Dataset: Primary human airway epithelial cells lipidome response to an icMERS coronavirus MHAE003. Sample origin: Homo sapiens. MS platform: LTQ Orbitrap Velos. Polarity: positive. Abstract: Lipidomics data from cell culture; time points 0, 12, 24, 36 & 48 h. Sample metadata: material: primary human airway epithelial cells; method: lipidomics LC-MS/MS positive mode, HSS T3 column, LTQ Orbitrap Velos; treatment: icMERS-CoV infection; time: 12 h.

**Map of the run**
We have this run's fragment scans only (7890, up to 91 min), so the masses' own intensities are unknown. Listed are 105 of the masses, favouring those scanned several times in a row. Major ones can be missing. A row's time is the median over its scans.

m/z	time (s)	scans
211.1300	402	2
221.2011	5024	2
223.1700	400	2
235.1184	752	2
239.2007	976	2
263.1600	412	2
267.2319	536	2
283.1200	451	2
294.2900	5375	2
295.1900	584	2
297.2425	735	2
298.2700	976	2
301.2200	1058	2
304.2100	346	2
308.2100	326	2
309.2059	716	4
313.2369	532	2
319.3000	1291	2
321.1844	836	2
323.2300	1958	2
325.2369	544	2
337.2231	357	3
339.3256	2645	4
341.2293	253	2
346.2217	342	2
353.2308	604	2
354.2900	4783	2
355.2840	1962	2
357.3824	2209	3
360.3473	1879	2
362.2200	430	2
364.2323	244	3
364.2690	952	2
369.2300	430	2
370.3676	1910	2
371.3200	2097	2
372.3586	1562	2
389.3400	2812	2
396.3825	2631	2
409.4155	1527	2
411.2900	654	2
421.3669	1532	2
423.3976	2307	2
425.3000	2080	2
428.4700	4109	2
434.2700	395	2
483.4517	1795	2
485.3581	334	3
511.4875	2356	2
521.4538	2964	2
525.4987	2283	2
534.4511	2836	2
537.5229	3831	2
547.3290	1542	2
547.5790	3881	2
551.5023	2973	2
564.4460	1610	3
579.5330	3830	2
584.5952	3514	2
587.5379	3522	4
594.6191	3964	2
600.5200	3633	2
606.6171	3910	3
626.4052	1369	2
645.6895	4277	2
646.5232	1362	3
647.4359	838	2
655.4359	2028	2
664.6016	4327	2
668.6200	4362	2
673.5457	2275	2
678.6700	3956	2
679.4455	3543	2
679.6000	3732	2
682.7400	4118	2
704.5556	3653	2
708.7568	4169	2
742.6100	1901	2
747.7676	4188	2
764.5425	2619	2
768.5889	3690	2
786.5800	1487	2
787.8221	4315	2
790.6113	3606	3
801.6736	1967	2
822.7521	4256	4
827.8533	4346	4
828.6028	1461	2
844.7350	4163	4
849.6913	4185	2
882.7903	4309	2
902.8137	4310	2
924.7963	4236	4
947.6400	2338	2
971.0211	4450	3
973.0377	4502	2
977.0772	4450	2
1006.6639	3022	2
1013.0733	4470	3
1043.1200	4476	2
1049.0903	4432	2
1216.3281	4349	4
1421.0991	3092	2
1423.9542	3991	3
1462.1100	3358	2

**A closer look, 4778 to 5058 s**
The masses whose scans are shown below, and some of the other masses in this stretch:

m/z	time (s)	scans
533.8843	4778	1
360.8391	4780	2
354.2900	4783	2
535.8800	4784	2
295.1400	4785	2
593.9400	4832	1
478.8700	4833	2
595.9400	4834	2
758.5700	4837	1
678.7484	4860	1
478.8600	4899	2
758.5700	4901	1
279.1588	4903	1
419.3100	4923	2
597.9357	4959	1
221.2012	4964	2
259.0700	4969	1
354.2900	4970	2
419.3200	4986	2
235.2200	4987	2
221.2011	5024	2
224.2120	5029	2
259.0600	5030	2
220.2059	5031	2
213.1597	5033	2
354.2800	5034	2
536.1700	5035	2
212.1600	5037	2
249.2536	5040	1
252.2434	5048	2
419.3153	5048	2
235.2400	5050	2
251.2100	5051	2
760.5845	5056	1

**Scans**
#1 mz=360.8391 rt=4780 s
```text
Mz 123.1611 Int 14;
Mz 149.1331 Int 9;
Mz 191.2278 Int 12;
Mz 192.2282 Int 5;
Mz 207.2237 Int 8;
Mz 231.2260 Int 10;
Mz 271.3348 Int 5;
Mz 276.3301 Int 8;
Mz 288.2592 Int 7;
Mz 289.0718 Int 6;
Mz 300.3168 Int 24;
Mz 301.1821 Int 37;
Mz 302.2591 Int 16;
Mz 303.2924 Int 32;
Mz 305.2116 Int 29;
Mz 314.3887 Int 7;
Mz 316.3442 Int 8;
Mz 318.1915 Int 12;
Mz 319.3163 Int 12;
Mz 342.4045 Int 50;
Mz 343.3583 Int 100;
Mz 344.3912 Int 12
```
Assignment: Likely inorganic or metal-containing ion. A better scan would help confirm this.

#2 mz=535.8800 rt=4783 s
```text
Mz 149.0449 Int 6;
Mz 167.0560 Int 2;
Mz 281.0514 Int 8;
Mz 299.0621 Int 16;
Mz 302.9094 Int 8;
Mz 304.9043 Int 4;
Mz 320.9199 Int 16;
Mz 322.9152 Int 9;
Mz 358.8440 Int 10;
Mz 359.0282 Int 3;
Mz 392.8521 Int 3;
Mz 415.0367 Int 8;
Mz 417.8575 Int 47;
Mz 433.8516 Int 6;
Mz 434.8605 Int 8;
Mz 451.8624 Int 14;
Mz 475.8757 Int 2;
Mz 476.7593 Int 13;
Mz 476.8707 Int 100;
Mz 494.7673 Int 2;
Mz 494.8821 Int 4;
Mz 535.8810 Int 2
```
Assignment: Likely siloxane background ion.

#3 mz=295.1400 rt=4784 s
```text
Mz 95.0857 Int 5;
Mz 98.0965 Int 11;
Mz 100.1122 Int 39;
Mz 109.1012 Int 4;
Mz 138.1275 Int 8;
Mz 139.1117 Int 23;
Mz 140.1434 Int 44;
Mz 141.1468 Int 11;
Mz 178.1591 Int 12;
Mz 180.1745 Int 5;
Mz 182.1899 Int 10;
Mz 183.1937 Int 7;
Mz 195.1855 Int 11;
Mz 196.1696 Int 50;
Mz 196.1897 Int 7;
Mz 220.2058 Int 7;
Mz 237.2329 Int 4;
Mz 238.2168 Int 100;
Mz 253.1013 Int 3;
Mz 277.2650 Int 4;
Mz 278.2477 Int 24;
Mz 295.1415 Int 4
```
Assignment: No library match. No formula scored well. Fragments with one fitting formula: 140.1434 C9H18N+, 139.1117 C9H15O+, 138.1275 C9H16N+, 100.1122 C6H14N+, 98.0965 C6H12N+, 95.0857 C7H11+.

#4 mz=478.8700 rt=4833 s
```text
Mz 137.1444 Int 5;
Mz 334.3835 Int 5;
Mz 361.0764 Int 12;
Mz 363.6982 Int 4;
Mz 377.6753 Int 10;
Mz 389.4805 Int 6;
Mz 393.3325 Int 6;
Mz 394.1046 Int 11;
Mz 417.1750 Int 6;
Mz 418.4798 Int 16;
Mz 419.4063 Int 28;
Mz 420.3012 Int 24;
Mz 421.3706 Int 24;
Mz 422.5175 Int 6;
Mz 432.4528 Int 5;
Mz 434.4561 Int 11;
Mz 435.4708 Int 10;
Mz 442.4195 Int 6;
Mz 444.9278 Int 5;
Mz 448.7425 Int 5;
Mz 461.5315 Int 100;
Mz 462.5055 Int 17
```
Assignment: Likely inorganic or metal-containing ion. A better scan would help confirm this.

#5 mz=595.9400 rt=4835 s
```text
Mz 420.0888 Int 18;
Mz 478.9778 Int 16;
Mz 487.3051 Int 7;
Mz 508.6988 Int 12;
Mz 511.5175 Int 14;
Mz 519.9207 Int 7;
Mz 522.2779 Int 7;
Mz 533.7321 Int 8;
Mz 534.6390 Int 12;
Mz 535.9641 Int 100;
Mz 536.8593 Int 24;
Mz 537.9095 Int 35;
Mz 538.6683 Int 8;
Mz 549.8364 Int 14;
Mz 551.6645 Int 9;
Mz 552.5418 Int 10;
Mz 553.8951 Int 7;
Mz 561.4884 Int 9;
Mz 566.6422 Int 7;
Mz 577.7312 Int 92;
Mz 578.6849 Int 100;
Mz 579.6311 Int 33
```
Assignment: Likely inorganic or metal-containing ion.

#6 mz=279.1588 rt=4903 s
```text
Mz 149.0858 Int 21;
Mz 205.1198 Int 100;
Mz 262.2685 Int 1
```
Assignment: Ion formula probably C16H23O4+. Much of the strong signal is not assigned to this ion.

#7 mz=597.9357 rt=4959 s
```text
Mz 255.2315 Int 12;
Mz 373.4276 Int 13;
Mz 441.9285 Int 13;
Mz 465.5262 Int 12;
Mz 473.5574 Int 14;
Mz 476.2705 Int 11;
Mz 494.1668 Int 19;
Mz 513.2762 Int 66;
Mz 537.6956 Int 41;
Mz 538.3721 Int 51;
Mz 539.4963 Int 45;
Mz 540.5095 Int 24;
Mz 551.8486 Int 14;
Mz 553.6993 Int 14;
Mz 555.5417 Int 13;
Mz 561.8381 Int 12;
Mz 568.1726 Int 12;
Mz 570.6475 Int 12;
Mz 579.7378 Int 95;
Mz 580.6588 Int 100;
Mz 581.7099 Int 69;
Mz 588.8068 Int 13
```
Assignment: Likely inorganic or metal-containing ion.

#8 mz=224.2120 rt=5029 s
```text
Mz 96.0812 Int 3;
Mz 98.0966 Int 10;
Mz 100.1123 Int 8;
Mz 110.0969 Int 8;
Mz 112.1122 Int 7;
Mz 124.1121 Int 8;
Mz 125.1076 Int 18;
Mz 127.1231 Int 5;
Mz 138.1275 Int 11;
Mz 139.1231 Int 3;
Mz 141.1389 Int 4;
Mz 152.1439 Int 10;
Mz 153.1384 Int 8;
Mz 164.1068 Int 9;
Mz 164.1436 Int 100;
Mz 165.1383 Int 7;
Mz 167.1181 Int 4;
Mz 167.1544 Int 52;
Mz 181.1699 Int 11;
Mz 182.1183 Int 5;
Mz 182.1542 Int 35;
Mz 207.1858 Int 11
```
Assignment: Likely formula C13H25N3 ([M+H]+, ion C13H26N3+).
Fragment ions: 98.0966 = C6H12N+ | 100.1123 = C6H14N+ | 110.0969 = C7H12N+ | 112.1122 = C7H14N+ | 124.1121 = C8H14N+ | 125.1076 = C7H13N2+ | 127.1231 = C7H15N2+ | 138.1275 = C9H16N+ | 141.1389 = C8H17N2+ | 152.1439 = C10H18N+ | 153.1384 = C9H17N2+ | 164.1436 = C11H18N+ | 165.1383 = C10H17N2+ | 167.1544 = C10H19N2+ | 181.1699 = C11H21N2+ | 207.1858 = C13H23N2+
Possible structures for C13H25N3 [M+H]+ (probability): CC(C)C1N2CC3(C)CN1CC(C)(C2)C3N, p=0.11 | not listed, p=0.89

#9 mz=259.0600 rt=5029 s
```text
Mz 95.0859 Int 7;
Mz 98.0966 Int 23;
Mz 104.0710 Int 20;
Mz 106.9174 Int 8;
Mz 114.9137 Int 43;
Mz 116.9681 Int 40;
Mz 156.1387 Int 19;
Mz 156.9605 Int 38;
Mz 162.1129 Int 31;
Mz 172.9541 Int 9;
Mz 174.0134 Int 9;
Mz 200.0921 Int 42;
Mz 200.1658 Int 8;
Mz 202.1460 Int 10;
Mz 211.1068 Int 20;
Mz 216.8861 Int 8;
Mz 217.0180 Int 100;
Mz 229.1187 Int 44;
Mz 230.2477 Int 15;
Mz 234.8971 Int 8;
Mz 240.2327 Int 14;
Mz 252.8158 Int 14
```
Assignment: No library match. No formula scored well. Fragments with one fitting formula: 104.0710 C4H10NO2+, 98.0966 C6H12N+.

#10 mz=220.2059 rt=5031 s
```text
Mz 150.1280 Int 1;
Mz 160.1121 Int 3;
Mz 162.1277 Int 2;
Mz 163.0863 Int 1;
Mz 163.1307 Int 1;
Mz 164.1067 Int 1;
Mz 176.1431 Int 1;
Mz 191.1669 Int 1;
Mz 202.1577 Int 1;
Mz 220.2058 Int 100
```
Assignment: Ion formula probably C15H26N+.

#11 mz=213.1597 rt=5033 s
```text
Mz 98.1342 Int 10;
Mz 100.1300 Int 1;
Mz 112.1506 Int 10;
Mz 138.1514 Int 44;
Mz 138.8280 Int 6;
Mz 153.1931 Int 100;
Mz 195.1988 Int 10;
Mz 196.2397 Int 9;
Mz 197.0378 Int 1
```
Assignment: Ion formula probably C11H21N2O2+. A better scan would help confirm this. Much of the strong signal is not assigned to this ion.

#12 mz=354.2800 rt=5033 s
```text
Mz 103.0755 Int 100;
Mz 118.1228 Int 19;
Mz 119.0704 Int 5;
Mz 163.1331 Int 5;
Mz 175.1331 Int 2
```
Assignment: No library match. No formula scored well. Fragments with one fitting formula: 163.1331 C8H19O3+, 118.1228 C6H16NO+, 103.0755 C5H11O2+.

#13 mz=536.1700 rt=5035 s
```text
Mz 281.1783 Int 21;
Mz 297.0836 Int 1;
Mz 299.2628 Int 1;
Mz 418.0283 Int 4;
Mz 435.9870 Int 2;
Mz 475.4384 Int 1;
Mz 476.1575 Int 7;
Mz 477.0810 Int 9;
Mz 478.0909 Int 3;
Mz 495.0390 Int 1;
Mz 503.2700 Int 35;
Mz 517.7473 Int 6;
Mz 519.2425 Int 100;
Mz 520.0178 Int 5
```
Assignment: Likely siloxane background ion. A better scan would help confirm this.

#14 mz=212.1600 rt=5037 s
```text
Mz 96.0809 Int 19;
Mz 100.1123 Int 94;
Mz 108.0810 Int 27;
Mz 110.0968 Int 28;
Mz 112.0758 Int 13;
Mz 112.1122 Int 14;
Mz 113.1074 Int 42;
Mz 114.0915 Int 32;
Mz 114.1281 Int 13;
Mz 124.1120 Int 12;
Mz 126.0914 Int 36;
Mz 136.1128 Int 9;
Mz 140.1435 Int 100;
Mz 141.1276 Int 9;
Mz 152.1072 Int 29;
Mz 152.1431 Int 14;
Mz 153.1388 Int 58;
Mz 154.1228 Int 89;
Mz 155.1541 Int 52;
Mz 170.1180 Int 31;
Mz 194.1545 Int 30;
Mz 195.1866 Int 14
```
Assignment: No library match. No formula scored well.

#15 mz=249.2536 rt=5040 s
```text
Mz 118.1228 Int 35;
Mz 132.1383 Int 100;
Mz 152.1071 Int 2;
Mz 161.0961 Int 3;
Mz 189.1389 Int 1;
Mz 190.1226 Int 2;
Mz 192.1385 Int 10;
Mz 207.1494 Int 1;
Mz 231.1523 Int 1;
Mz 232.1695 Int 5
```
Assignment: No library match. No formula scored well. Fragments with one fitting formula: 132.1383 C7H18NO+, 118.1228 C6H16NO+.

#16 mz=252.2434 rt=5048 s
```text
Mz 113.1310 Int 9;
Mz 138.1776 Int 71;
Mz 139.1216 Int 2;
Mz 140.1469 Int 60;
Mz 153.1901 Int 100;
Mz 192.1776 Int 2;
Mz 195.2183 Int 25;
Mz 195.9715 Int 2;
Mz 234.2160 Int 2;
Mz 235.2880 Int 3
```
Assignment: Ion formula probably C15H30N3+. A better scan would help confirm this. Much of the strong signal is not assigned to this ion.

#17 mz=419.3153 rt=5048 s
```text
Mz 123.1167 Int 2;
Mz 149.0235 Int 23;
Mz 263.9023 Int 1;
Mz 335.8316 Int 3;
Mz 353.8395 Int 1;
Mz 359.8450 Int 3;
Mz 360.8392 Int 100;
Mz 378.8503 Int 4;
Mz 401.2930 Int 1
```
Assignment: Likely formula C26H42O4 ([M+H]+, ion C26H43O4+). Much of the strong signal is not assigned to this ion.

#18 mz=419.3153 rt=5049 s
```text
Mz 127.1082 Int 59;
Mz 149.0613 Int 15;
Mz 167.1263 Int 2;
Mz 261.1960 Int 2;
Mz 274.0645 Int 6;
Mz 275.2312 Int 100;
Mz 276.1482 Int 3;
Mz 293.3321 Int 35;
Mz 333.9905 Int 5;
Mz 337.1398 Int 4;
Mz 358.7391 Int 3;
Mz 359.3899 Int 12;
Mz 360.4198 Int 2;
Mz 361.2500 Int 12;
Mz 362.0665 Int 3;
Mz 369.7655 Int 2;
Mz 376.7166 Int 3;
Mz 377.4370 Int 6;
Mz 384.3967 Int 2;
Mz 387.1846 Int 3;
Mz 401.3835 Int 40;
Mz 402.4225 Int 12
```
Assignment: Ion formula probably C26H43O4+. A better scan would help confirm this. Much of the strong signal is not assigned to this ion.

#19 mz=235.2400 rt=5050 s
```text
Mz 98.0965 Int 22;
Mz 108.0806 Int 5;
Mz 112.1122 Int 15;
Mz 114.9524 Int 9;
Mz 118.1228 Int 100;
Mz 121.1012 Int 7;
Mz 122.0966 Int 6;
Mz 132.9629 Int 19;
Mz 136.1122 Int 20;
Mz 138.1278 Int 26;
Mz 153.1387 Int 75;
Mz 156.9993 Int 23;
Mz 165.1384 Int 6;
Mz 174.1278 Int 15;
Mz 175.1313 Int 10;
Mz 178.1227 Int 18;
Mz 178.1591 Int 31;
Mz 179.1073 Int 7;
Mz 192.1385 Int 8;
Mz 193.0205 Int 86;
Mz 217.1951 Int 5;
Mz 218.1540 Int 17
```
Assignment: The ion at 118.1228 would be the monomer if this is a proton-bound dimer. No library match. No formula scored well. Fragments with one fitting formula: 121.1012 C9H13+, 118.1228 C6H16NO+.

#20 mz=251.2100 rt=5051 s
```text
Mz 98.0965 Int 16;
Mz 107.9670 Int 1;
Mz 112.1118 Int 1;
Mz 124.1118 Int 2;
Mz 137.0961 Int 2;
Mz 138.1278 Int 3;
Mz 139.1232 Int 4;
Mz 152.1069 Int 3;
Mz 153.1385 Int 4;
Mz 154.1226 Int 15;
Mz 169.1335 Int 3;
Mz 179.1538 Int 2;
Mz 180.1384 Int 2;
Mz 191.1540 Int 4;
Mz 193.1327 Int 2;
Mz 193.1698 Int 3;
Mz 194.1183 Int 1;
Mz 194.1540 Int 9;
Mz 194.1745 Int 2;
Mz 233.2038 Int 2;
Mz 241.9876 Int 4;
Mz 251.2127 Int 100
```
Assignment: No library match. Tentative formulas, best first: C15H27N2O+, score 0.60. Top candidate: [M+H]+ of C15H26N2O. If C15H27N2O+: peaks explained: 194.1540 C12H20NO+, 193.1698 C12H21N2+, 193.1327 C11H17N2O+, 191.1540 C12H19N2+, 180.1384 C11H18NO+, 179.1538 C11H19N2+, 169.1335 C9H17N2O+, 154.1226 C9H16NO+, 153.1385 C9H17N2+, 152.1069 C9H14NO+, 139.1232 C8H15N2+, 138.1278 C9H16N+, 137.0961 C9H13O+, 124.1118 C8H14N+, 112.1118 C7H14N+, 98.0965 C6H12N+.

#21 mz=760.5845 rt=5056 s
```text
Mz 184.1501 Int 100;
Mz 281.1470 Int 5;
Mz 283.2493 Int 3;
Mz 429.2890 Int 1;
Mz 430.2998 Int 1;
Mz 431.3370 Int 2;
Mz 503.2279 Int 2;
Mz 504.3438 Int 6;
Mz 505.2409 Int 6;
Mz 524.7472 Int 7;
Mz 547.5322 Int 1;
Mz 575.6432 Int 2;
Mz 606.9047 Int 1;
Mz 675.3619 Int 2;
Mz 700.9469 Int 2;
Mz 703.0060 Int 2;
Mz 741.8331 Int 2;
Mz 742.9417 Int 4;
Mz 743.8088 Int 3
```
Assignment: Ion formula C42H83NO8P+; adduct and structure open. A better scan would help confirm this. Much of the strong signal is not assigned to this ion.

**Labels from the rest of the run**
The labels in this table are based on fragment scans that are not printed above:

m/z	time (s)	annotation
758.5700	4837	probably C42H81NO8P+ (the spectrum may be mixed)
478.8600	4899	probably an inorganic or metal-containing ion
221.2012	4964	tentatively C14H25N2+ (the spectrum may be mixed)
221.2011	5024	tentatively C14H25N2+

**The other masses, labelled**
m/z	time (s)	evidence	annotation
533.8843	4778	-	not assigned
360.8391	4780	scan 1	probably an inorganic or metal-containing ion
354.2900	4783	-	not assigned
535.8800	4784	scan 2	probably a siloxane background ion
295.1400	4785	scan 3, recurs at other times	not assigned (perhaps background, or a peak's tail)
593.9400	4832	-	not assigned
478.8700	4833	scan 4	probably an inorganic or metal-containing ion
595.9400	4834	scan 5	probably an inorganic or metal-containing ion
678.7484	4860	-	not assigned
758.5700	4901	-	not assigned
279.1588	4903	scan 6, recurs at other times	tentatively C16H23O4+ (the spectrum may be mixed) (perhaps background, or a peak's tail)
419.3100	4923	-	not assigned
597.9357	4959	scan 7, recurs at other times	probably an inorganic or metal-containing ion (perhaps background, or a peak's tail)
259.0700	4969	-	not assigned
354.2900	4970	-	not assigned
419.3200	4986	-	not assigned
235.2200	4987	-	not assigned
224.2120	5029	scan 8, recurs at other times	probably C13H25N3 [M+H]+ (perhaps background, or a peak's tail)
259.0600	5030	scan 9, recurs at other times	not assigned (perhaps background, or a peak's tail)
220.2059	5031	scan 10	tentatively C15H26N+
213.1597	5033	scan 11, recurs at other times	tentatively C11H21N2O2+ (the spectrum may be mixed) (perhaps background, or a peak's tail)
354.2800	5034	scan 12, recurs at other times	not assigned (perhaps background, or a peak's tail)
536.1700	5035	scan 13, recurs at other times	probably a siloxane background ion (perhaps background, or a peak's tail)
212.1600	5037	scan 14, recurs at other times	not assigned (perhaps background, or a peak's tail)
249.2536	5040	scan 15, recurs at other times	not assigned (perhaps background, or a peak's tail)
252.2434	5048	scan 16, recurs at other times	tentatively C15H30N3+ (the spectrum may be mixed) (perhaps background, or a peak's tail)
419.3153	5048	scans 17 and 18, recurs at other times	probably C26H42O4 [M+H]+ (the spectrum may be mixed) (perhaps background, or a peak's tail)
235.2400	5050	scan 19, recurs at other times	not assigned (perhaps background, or a peak's tail)
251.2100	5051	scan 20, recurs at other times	not assigned (perhaps background, or a peak's tail)
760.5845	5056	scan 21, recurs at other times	probably C42H83NO8P+ (the spectrum may be mixed) (perhaps background, or a peak's tail)